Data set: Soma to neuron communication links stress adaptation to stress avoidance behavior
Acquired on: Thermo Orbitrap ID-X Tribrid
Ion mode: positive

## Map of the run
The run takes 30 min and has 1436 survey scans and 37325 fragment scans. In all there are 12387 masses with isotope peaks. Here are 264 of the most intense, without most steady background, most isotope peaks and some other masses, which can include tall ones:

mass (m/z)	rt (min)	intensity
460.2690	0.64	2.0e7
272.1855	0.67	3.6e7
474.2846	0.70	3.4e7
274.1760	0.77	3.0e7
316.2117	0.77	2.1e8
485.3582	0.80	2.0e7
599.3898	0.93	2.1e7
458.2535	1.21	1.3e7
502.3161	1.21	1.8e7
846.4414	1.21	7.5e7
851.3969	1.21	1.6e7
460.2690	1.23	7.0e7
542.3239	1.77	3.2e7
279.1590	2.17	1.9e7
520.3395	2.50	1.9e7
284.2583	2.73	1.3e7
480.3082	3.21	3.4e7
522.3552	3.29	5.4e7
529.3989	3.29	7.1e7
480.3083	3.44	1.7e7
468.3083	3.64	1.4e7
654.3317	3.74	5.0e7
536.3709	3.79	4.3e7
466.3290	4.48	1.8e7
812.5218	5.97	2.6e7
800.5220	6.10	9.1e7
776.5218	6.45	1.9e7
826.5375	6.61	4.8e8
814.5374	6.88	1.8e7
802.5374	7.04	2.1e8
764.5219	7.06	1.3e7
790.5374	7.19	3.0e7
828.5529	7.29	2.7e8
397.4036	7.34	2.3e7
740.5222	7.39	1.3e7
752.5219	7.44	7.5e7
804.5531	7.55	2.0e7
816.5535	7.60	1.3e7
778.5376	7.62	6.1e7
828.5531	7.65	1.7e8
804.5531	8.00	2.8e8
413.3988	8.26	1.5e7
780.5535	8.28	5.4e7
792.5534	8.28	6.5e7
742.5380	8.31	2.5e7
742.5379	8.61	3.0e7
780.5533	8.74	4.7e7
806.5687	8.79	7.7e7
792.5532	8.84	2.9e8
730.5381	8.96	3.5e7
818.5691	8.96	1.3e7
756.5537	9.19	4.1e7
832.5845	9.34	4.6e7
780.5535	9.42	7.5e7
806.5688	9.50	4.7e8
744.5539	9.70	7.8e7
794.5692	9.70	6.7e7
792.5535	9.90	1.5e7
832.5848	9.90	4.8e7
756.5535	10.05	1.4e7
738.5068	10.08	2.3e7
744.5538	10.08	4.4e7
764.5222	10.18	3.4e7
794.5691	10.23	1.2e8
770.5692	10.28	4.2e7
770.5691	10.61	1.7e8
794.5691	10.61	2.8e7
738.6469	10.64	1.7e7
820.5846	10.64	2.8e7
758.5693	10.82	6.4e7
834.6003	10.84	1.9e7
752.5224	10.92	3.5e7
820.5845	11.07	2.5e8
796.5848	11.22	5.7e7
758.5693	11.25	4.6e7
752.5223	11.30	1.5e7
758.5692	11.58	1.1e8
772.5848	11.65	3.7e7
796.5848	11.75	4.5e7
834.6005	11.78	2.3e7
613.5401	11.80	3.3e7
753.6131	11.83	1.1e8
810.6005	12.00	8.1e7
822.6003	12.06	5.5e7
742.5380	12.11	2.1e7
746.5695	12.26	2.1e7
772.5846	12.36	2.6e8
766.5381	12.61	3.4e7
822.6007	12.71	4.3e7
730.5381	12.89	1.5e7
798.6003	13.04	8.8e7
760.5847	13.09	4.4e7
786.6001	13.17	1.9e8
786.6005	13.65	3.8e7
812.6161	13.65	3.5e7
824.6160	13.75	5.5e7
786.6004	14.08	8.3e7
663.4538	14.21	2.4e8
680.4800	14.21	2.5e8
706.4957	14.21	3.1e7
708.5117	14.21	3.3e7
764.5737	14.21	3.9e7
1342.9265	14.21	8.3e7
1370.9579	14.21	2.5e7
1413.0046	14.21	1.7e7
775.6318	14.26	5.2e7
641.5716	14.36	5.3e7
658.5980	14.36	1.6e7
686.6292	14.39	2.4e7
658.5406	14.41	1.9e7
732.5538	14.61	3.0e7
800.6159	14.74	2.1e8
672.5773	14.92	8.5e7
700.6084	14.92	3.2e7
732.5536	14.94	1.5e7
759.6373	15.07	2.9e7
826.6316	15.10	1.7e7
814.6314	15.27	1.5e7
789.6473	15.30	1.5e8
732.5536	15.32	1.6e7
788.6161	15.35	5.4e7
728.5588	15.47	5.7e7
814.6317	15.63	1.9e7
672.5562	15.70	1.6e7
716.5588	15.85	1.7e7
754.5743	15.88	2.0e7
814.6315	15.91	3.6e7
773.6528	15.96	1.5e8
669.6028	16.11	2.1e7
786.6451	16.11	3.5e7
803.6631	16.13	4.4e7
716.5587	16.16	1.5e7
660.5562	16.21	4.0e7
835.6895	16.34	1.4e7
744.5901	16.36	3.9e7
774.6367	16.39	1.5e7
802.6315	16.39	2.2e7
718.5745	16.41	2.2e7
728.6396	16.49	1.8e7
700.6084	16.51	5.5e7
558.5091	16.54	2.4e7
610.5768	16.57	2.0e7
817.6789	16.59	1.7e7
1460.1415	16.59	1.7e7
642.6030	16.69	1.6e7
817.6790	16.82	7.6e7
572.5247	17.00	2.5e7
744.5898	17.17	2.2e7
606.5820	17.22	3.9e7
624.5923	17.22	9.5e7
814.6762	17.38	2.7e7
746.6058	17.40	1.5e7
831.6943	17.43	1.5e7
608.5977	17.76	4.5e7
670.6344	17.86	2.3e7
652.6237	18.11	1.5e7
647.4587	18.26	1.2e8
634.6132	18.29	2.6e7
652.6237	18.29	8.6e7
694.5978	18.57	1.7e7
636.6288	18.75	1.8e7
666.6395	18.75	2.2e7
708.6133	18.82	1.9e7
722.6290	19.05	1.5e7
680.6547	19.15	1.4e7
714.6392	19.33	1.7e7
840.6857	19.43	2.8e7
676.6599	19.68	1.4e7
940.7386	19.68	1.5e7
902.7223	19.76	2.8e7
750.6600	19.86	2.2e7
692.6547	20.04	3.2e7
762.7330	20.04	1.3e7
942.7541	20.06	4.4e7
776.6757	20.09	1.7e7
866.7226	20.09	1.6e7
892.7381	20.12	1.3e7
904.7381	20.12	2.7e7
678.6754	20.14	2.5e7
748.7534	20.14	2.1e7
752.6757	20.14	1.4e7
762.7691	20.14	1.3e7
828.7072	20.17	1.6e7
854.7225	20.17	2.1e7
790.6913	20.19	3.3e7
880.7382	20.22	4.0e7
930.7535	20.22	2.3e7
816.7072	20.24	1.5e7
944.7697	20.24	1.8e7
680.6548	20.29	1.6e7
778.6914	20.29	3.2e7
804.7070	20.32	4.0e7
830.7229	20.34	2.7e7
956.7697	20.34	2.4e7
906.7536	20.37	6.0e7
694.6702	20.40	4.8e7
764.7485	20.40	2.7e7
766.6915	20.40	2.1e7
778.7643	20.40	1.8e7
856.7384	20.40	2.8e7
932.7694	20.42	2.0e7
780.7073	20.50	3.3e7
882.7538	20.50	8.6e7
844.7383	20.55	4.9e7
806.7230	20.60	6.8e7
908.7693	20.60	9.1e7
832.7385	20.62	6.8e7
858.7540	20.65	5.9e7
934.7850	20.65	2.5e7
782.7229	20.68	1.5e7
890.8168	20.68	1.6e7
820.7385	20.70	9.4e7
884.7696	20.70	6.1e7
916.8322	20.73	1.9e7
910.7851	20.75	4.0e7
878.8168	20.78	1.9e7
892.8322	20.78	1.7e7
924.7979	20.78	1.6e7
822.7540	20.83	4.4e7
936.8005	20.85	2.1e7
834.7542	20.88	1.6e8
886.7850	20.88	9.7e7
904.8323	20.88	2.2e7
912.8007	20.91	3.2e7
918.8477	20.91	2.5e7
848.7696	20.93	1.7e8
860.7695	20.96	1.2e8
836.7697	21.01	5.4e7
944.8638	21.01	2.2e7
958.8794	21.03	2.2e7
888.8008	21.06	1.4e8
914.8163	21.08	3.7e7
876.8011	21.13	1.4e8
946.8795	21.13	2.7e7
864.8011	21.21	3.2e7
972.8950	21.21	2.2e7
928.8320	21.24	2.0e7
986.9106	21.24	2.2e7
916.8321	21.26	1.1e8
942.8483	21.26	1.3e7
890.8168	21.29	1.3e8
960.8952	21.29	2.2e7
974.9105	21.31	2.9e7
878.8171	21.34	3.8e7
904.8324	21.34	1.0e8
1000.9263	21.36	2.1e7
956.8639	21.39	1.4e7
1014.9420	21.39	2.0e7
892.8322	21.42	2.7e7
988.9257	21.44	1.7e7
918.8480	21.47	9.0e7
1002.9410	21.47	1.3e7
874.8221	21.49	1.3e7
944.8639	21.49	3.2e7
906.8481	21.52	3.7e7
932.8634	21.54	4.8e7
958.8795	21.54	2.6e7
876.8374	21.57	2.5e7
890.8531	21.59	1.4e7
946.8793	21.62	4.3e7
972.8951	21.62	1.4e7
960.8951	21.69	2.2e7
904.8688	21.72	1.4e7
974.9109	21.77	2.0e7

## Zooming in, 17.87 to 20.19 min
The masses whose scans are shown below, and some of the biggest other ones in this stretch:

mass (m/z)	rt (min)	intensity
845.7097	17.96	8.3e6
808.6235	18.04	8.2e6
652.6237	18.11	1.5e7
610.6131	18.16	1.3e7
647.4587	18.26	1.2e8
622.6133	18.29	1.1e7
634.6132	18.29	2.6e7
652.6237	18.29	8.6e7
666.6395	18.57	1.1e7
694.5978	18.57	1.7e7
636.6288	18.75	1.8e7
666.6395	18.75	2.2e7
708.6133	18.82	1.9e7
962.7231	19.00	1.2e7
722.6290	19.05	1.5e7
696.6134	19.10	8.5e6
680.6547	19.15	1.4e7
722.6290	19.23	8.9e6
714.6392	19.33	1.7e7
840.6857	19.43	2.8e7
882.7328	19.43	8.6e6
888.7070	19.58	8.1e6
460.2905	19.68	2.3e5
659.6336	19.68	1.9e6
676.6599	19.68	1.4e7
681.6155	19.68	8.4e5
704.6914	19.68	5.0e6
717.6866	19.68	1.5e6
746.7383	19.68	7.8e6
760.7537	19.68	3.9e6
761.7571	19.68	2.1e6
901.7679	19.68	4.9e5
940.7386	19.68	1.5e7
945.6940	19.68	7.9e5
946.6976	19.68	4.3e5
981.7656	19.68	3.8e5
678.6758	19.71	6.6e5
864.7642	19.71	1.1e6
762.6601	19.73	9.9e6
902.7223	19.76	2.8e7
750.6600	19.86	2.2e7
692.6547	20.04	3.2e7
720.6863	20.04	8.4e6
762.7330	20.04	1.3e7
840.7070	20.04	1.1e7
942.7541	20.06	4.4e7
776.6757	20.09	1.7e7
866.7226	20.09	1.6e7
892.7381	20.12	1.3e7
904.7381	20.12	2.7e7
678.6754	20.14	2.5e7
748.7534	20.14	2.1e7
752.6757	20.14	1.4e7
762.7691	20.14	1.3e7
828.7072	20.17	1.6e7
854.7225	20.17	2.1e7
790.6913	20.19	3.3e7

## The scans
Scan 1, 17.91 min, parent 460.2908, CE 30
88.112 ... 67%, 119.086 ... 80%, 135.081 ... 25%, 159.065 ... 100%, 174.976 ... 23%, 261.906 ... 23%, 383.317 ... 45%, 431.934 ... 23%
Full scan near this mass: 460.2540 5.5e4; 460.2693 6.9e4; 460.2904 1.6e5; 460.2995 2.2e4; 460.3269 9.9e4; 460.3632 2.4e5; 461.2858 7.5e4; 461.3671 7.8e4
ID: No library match. Formula: undetermined. Fragments with one fitting formula: 119.086 C9H11+, 88.112 C5H14N+. The spectrum may be mixed.

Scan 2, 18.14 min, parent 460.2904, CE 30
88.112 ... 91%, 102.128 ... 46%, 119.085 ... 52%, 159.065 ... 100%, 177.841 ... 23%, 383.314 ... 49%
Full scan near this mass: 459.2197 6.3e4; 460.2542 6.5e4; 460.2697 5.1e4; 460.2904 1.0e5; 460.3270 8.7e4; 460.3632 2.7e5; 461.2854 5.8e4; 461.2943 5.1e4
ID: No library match. Formula: undetermined. Fragments with one fitting formula: 119.085 C9H11+, 102.128 C6H16N+, 88.112 C5H14N+. The spectrum may be mixed.

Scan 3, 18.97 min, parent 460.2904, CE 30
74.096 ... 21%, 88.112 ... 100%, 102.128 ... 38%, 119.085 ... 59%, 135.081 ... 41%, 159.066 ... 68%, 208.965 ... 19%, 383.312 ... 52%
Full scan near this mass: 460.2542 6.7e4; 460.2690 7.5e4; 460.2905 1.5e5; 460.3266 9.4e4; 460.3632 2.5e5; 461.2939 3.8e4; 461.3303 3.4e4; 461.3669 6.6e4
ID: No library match. Formula: undetermined. Fragments with one fitting formula: 159.066 C8H7N4+, 135.081 C9H11O+, 119.085 C9H11+, 102.128 C6H16N+, 88.112 C5H14N+, 74.096 C4H12N+. The spectrum may be mixed.

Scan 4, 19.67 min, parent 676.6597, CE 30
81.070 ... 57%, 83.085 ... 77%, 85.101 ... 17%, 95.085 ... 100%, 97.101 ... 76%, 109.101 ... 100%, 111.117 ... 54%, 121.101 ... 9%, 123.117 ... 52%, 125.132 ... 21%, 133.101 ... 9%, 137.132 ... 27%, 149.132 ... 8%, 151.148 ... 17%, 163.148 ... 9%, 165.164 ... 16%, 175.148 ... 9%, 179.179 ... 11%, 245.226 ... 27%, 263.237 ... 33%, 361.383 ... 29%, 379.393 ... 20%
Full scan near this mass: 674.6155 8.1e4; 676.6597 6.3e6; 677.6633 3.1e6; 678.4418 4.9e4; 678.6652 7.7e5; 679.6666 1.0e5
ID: Composition C44H86NO3+; not identified further. (p = 0.99).
Fragment ions:
- m/z 379.393 C26H51O+
- m/z 361.383 C26H49+
- m/z 263.237 C18H31O+
- m/z 245.226 C18H29+
- m/z 179.179 C13H23+
- m/z 175.148 C13H19+
- m/z 165.164 C12H21+
- m/z 163.148 C12H19+
- m/z 151.148 C11H19+
- m/z 149.132 C11H17+
- m/z 137.132 C10H17+
- m/z 133.101 C10H13+
- m/z 125.132 C9H17+
- m/z 123.117 C9H15+
- m/z 121.101 C9H13+
- m/z 111.117 C8H15+
- m/z 109.101 C8H13+
- m/z 97.101 C7H13+
- m/z 95.085 C7H11+
- m/z 85.101 C6H13+
- m/z 83.085 C6H11+
- m/z 81.070 C6H9+

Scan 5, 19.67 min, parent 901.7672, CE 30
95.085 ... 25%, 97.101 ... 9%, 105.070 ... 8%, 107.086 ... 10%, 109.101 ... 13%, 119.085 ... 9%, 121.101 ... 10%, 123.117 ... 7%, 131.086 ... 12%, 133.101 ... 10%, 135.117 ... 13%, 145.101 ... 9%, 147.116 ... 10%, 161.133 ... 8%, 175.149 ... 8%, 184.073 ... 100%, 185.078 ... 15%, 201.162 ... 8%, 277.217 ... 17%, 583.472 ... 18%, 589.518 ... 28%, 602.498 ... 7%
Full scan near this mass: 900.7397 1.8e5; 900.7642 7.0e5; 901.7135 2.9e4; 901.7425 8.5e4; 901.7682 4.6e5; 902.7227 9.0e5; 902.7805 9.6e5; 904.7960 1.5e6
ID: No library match. Formula: undetermined. Fragments with one fitting formula: 145.101 C11H13+, 135.117 C10H15+, 133.101 C10H13+, 123.117 C9H15+, 121.101 C9H13+, 119.085 C9H11+, 109.101 C8H13+, 107.086 C8H11+, 105.070 C8H9+, 97.101 C7H13+, 95.085 C7H11+.

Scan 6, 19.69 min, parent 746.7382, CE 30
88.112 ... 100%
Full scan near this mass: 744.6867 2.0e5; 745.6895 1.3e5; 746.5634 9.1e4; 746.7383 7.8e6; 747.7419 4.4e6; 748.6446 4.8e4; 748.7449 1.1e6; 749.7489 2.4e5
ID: Tentative composition C49H96NO3+. This scan alone may not settle the call. (p = 0.74).
Fragment ions:
- m/z 88.112 C5H14N+

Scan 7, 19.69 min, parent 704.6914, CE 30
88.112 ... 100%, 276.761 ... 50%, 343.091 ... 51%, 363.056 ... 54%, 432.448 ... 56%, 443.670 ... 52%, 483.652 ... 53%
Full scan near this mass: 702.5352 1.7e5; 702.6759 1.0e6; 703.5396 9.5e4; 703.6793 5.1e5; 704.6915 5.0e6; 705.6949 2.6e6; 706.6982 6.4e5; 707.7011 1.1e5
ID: Tentative composition C46H90NO3+. This scan alone may not settle the call. Much of the strong signal is not assigned to this ion.

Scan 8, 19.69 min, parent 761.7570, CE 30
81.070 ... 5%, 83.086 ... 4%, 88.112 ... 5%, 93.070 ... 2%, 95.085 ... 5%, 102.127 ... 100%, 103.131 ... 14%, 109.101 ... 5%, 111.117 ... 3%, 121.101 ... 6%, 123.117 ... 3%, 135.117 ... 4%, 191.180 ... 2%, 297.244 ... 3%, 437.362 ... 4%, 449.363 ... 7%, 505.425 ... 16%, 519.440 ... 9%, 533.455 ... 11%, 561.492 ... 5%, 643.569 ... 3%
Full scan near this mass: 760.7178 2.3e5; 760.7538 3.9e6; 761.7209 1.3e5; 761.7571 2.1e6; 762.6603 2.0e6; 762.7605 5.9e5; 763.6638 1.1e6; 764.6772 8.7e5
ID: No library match. Formula: undetermined. Fragments with one fitting formula: 121.101 C9H13+, 102.127 C6H16N+.

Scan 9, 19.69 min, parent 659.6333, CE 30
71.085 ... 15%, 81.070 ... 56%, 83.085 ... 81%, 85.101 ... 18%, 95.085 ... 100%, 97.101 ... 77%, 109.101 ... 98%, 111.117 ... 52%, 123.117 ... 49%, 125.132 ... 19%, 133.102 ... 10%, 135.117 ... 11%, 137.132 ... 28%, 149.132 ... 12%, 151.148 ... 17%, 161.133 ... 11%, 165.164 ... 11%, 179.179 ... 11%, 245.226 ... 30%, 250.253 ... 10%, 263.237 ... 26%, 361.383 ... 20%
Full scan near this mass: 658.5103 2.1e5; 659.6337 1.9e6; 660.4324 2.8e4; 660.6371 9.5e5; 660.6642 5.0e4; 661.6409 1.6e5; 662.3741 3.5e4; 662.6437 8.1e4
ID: Elutes with scan 4, and together they fit one molecule, C44H82O3, as [M+NH4]+ there and [M+H]+ here. That would make the ion C44H83O3+.
Fragment ions:
- m/z 361.383 C26H49+
- m/z 263.237 C18H31O+
- m/z 245.226 C18H29+
- m/z 179.179 C13H23+
- m/z 165.164 C12H21+
- m/z 161.133 C12H17+
- m/z 151.148 C11H19+
- m/z 149.132 C11H17+
- m/z 137.132 C10H17+
- m/z 135.117 C10H15+
- m/z 133.102 C10H13+
- m/z 125.132 C9H17+
- m/z 123.117 C9H15+
- m/z 111.117 C8H15+
- m/z 109.101 C8H13+
- m/z 97.101 C7H13+
- m/z 95.085 C7H11+
- m/z 85.101 C6H13+
- m/z 83.085 C6H11+
- m/z 81.070 C6H9+
- m/z 71.085 C5H11+

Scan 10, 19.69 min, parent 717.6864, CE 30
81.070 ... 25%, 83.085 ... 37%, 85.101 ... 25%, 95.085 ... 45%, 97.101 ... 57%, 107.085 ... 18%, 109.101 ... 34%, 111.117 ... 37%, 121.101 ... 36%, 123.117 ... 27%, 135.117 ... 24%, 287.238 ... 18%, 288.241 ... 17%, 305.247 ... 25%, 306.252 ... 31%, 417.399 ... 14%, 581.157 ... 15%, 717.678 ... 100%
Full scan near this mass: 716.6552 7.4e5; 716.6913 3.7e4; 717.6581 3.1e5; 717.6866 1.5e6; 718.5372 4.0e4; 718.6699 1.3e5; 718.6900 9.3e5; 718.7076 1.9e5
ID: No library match. Formula: undetermined. Fragments with one fitting formula: 135.117 C10H15+, 121.101 C9H13+, 111.117 C8H15+, 109.101 C8H13+, 97.101 C7H13+, 95.085 C7H11+, 85.101 C6H13+, 83.085 C6H11+, 81.070 C6H9+.

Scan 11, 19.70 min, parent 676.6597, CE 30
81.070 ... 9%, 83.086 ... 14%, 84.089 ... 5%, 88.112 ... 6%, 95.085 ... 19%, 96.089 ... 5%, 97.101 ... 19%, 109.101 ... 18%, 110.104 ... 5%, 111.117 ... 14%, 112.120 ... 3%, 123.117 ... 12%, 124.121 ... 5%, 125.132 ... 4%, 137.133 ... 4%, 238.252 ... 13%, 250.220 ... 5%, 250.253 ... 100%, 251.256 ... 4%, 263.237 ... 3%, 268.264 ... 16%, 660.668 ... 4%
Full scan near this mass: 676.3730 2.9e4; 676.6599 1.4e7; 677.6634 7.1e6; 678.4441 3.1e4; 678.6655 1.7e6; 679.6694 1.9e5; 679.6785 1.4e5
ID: Likely formula C44H85NO3 ([M+H]+, ion C44H86NO3+). (p = 0.89).
Fragment ions:
- m/z 250.253 C17H32N+
- m/z 238.252 C16H32N+
- m/z 137.133 C10H17+
- m/z 123.117 C9H15+
- m/z 111.117 C8H15+
- m/z 109.101 C8H13+
- m/z 97.101 C7H13+
- m/z 95.085 C7H11+
- m/z 88.112 C5H14N+
- m/z 83.086 C6H11+
- m/z 81.070 C6H9+

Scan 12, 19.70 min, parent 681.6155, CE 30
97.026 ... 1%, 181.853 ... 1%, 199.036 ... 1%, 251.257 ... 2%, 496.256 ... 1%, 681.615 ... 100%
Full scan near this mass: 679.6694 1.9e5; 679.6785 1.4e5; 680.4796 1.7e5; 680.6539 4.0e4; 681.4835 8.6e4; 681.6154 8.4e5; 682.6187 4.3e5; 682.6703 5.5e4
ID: Appears at about the same time as scan 4, and together they fit one molecule, C44H82O3, as [M+NH4]+ there and [M+Na]+ here. That would make the ion C44H82NaO3+.

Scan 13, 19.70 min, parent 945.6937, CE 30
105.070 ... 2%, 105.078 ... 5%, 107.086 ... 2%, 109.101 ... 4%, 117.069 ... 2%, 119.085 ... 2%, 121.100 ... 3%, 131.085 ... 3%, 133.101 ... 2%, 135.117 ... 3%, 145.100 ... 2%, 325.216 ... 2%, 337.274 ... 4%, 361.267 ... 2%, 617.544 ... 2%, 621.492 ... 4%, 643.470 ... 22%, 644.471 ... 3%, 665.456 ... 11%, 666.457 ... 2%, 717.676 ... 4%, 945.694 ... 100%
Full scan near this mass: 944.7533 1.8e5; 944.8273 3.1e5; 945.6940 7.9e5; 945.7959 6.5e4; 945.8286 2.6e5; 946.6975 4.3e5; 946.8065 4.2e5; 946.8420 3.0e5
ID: Tentative composition C61H94NaO6+.
Fragment ions:
- m/z 945.694 precursor
- m/z 665.456 C45H61O4+
- m/z 325.216 C22H29O2+
- m/z 145.100 C11H13+
- m/z 135.117 C10H15+
- m/z 133.101 C10H13+
- m/z 131.085 C10H11+
- m/z 121.100 C9H13+
- m/z 119.085 C9H11+
- m/z 117.069 C9H9+
- m/z 109.101 C8H13+
- m/z 107.086 C8H11+
- m/z 105.070 C8H9+

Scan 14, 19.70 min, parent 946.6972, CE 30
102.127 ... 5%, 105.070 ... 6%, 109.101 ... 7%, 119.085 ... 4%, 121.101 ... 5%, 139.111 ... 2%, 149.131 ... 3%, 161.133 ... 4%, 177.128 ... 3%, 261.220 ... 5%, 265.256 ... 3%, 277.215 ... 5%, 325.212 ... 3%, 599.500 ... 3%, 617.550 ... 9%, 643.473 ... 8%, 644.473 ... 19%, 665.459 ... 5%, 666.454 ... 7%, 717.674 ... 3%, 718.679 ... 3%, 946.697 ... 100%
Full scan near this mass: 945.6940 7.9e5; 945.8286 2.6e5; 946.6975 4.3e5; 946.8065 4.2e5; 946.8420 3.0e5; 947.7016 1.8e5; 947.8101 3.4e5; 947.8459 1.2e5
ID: Composition C61H94NaO6+; not identified further. What was isolated is the M+1 isotope of that ion. The spectrum may be mixed.

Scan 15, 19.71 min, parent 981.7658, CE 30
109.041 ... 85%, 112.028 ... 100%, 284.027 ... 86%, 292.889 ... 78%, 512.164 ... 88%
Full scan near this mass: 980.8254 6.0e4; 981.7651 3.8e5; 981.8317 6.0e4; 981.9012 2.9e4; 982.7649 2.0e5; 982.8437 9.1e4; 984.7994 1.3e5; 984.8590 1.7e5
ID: Tentative composition C63H101N2O6+. This ion alone may not settle the call.

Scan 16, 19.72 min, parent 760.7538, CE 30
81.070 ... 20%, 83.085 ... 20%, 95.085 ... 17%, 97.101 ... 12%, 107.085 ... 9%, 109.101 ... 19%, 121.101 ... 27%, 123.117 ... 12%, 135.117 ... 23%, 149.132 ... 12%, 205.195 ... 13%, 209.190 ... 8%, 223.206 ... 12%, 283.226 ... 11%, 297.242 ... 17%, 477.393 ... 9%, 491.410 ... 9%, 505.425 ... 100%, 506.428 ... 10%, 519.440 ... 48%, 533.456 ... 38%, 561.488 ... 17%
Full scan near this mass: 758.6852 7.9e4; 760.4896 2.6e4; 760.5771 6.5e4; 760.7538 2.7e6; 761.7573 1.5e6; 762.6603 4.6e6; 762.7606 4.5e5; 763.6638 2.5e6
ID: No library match. Formula: undetermined. Fragments with one fitting formula: 149.132 C11H17+, 135.117 C10H15+, 123.117 C9H15+, 121.101 C9H13+, 109.101 C8H13+, 107.085 C8H11+, 97.101 C7H13+, 95.085 C7H11+, 83.085 C6H11+, 81.070 C6H9+.

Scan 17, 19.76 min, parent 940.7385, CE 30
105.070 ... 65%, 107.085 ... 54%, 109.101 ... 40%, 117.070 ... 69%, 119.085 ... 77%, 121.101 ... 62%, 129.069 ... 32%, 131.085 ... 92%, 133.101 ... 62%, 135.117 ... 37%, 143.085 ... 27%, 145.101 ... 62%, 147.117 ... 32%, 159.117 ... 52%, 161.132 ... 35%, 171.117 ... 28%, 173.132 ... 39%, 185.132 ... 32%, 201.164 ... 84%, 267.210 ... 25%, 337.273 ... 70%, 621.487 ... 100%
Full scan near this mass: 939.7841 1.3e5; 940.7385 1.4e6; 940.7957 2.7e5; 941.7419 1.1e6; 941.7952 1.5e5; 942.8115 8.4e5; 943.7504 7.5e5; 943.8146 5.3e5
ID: Lipid: TG 58:12 (C61H94O6, [M+NH4]+). Sum composition; the individual chains are not resolved.
Fragment ions:
- m/z 621.487 C41H65O4+
- m/z 337.273 C21H37O3+
- m/z 267.210 C20H27+
- m/z 201.164 C15H21+
- m/z 185.132 C14H17+
- m/z 173.132 C13H17+
- m/z 171.117 C13H15+
- m/z 161.132 C12H17+
- m/z 159.117 C12H15+
- m/z 147.117 C11H15+
- m/z 145.101 C11H13+
- m/z 143.085 C11H11+
- m/z 135.117 C10H15+
- m/z 133.101 C10H13+
- m/z 131.085 C10H11+
- m/z 129.069 C10H9+
- m/z 121.101 C9H13+
- m/z 119.085 C9H11+
- m/z 117.070 C9H9+
- m/z 109.101 C8H13+
- m/z 107.085 C8H11+
- m/z 105.070 C8H9+

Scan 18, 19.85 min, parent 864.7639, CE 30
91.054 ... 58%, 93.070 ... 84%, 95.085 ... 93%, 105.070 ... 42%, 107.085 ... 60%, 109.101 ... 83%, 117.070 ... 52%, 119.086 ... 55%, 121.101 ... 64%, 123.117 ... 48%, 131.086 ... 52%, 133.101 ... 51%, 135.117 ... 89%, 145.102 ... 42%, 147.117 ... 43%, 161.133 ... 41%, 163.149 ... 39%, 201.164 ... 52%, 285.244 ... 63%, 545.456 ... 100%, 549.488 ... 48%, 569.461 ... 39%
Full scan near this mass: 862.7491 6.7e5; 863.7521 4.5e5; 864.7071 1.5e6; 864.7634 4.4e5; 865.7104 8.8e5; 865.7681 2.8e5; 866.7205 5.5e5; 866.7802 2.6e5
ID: Composition C53H102NO7+; not identified further. (p = 0.92) Likely class: Glycerolipids. This scan alone may not settle the call. The spectrum may be mixed.
Fragment ions:
- m/z 549.488 C35H65O4+
- m/z 285.244 C20H31N+•
- m/z 201.164 C15H21+
- m/z 161.133 C12H17+
- m/z 147.117 C11H15+
- m/z 145.102 C11H13+
- m/z 135.117 C10H15+
- m/z 133.101 C10H13+
- m/z 131.086 C10H11+
- m/z 123.117 C9H15+
- m/z 121.101 C9H13+
- m/z 119.086 C9H11+
- m/z 117.070 C9H9+
- m/z 109.101 C8H13+
- m/z 107.085 C8H11+
- m/z 105.070 C8H9+
- m/z 95.085 C7H11+
- m/z 93.070 C7H9+
- m/z 91.054 C7H7+

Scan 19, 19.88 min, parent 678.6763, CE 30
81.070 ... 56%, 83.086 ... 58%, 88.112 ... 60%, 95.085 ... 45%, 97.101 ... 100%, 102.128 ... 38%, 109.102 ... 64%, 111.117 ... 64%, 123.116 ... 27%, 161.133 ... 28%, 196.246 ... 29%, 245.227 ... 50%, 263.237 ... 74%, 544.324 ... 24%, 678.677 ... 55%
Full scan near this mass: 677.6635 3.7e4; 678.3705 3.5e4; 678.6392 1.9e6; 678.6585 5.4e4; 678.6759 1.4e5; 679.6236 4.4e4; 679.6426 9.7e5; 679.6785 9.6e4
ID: Tentative composition C44H88NO3+. (p = 0.57) The spectrum may be mixed.
Fragment ions:
- m/z 678.677 precursor
- m/z 263.237 C18H31O+
- m/z 245.227 C18H29+
- m/z 161.133 C12H17+
- m/z 123.116 C9H15+
- m/z 111.117 C8H15+
- m/z 109.102 C8H13+
- m/z 97.101 C7H13+
- m/z 95.085 C7H11+
- m/z 83.086 C6H11+
- m/z 81.070 C6H9+

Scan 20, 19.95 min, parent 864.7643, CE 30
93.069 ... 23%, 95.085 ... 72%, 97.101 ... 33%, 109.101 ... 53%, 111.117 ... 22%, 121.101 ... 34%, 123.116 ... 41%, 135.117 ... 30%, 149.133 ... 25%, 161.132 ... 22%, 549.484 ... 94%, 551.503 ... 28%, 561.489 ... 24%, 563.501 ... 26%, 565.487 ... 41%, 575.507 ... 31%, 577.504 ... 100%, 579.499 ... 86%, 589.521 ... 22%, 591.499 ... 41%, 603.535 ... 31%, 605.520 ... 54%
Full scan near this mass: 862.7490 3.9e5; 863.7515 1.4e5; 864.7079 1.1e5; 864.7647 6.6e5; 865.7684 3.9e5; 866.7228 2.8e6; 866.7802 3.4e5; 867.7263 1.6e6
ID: Composition C53H102NO7+; not identified further. (p = 0.94). Likely class: Glycerolipids.
Fragment ions:
- m/z 603.535 C39H71O4+
- m/z 579.499 C36H67O5+
- m/z 577.504 C36H67NO4+•
- m/z 563.501 C36H67O4+
- m/z 551.503 C35H67O4+
- m/z 161.132 C12H17+
- m/z 149.133 C11H17+
- m/z 135.117 C10H15+
- m/z 123.116 C9H15+
- m/z 121.101 C9H13+
- m/z 111.117 C8H15+
- m/z 109.101 C8H13+
- m/z 97.101 C7H13+
- m/z 95.085 C7H11+
- m/z 93.069 C7H9+

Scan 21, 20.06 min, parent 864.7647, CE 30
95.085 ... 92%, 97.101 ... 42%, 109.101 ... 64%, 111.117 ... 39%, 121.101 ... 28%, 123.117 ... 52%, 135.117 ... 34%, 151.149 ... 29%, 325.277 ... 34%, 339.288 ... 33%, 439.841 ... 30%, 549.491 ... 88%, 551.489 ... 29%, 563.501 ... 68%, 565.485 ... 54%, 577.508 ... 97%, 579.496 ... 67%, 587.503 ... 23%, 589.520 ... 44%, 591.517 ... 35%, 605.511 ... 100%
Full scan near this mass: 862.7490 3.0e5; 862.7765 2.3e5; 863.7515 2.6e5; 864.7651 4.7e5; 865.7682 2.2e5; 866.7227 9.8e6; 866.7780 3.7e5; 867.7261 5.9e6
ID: Composition C53H102NO7+; not identified further. (p = 0.94).
Fragment ions:
- m/z 605.511 C38H69O5+
- m/z 591.517 C34H71O7+
- m/z 589.520 C38H69O4+
- m/z 579.496 C36H67O5+
- m/z 563.501 C36H67O4+
- m/z 339.288 C21H39O3+
- m/z 151.149 C11H19+
- m/z 135.117 C10H15+
- m/z 123.117 C9H15+
- m/z 121.101 C9H13+
- m/z 111.117 C8H15+
- m/z 109.101 C8H13+
- m/z 97.101 C7H13+
- m/z 95.085 C7H11+

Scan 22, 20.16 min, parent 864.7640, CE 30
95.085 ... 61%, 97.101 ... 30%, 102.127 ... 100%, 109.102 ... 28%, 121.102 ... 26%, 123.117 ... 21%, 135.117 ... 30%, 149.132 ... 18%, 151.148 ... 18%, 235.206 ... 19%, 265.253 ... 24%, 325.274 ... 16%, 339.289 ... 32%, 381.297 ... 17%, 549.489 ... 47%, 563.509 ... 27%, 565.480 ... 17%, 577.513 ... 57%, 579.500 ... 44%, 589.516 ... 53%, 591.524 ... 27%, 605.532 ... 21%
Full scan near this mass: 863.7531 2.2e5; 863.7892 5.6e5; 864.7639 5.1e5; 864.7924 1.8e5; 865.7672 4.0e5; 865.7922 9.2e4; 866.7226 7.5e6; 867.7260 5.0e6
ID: Composition C53H102NO7+; not identified further. This scan alone may not settle the call. (p = 0.92).
Fragment ions:
- m/z 589.516 C38H69O4+
- m/z 565.480 C35H65O5+
- m/z 339.289 C21H39O3+
- m/z 325.274 C20H37O3+
- m/z 265.253 C18H33O+
- m/z 235.206 C16H27O+
- m/z 151.148 C11H19+
- m/z 149.132 C11H17+
- m/z 135.117 C10H15+
- m/z 123.117 C9H15+
- m/z 121.102 C9H13+
- m/z 109.102 C8H13+
- m/z 97.101 C7H13+
- m/z 95.085 C7H11+

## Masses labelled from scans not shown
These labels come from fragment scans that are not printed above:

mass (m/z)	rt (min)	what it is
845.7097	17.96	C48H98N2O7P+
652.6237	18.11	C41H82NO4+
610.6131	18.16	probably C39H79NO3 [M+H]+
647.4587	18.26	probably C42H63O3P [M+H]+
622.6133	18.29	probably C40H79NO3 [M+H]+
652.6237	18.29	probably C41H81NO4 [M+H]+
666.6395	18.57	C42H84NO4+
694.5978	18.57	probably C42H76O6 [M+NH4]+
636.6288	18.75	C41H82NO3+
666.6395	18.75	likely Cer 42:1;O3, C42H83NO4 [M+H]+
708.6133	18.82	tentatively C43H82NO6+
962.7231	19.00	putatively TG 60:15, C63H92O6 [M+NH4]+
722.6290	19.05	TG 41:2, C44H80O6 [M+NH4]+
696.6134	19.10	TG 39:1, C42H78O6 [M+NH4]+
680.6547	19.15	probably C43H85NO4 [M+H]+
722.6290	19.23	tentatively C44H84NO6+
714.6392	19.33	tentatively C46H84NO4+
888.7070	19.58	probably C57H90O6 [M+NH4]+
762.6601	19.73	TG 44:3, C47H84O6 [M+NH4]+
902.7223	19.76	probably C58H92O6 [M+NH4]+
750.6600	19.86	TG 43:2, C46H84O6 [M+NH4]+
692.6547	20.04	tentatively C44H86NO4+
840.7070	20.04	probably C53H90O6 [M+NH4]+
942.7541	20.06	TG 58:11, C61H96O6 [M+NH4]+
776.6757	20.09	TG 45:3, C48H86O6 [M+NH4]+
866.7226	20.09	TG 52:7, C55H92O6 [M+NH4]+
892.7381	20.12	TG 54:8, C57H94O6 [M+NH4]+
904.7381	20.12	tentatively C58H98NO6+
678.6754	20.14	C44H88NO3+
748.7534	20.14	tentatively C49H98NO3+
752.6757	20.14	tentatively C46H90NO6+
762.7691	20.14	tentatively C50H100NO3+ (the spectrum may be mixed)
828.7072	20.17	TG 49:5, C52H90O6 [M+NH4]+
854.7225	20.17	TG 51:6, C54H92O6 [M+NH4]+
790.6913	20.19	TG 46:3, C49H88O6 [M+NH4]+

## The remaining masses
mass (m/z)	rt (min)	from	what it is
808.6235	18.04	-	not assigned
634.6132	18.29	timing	probably [M+H-H2O]+ of the molecule that gives 652.6237 (C41H81NO4)
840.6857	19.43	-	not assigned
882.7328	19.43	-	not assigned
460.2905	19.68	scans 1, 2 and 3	not assigned
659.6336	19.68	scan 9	probably C44H83O3+, which with 681.6155 and 676.6599 fits [M+H]+ of C44H82O3
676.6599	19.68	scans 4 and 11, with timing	probably [M+NH4]+ of the molecule that gives 659.6336 (C44H82O3)
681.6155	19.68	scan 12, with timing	probably [M+Na]+ of the molecule that gives 659.6336 (C44H82O3)
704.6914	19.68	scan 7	tentatively C46H90NO3+ (the spectrum may be mixed)
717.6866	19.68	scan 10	not assigned
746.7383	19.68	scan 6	tentatively C49H96NO3+
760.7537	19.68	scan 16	not assigned
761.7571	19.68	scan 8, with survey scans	probably an isotope peak of 760.7537
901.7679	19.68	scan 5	not assigned
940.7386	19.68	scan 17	TG 58:12, C61H94O6 [M+NH4]+
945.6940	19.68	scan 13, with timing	probably [M+Na]+ of the molecule that gives 940.7386 (TG 58:12)
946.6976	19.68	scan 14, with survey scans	probably an isotope peak of 945.6940
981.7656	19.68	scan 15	tentatively C63H101N2O6+
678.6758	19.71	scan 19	tentatively C44H88NO3+ (the spectrum may be mixed)
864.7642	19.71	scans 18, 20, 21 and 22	probably C53H102NO7+ (the spectrum may be mixed)
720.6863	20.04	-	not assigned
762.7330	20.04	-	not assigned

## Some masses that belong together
- At 18.29 min, 2 masses probably come from one molecule, C41H81NO4: 652.6237 [M+H]+ and 634.6132 [M+H-H2O]+.
- At 19.68 min, 2 masses probably come from one molecule, TG 58:12 (C61H94O6): 940.7386 [M+NH4]+ and 945.6940 [M+Na]+.
- At 19.68 min, 3 masses probably come from one molecule, C44H82O3: 659.6336 [M+H]+, 681.6155 [M+Na]+ and 676.6599 [M+NH4]+.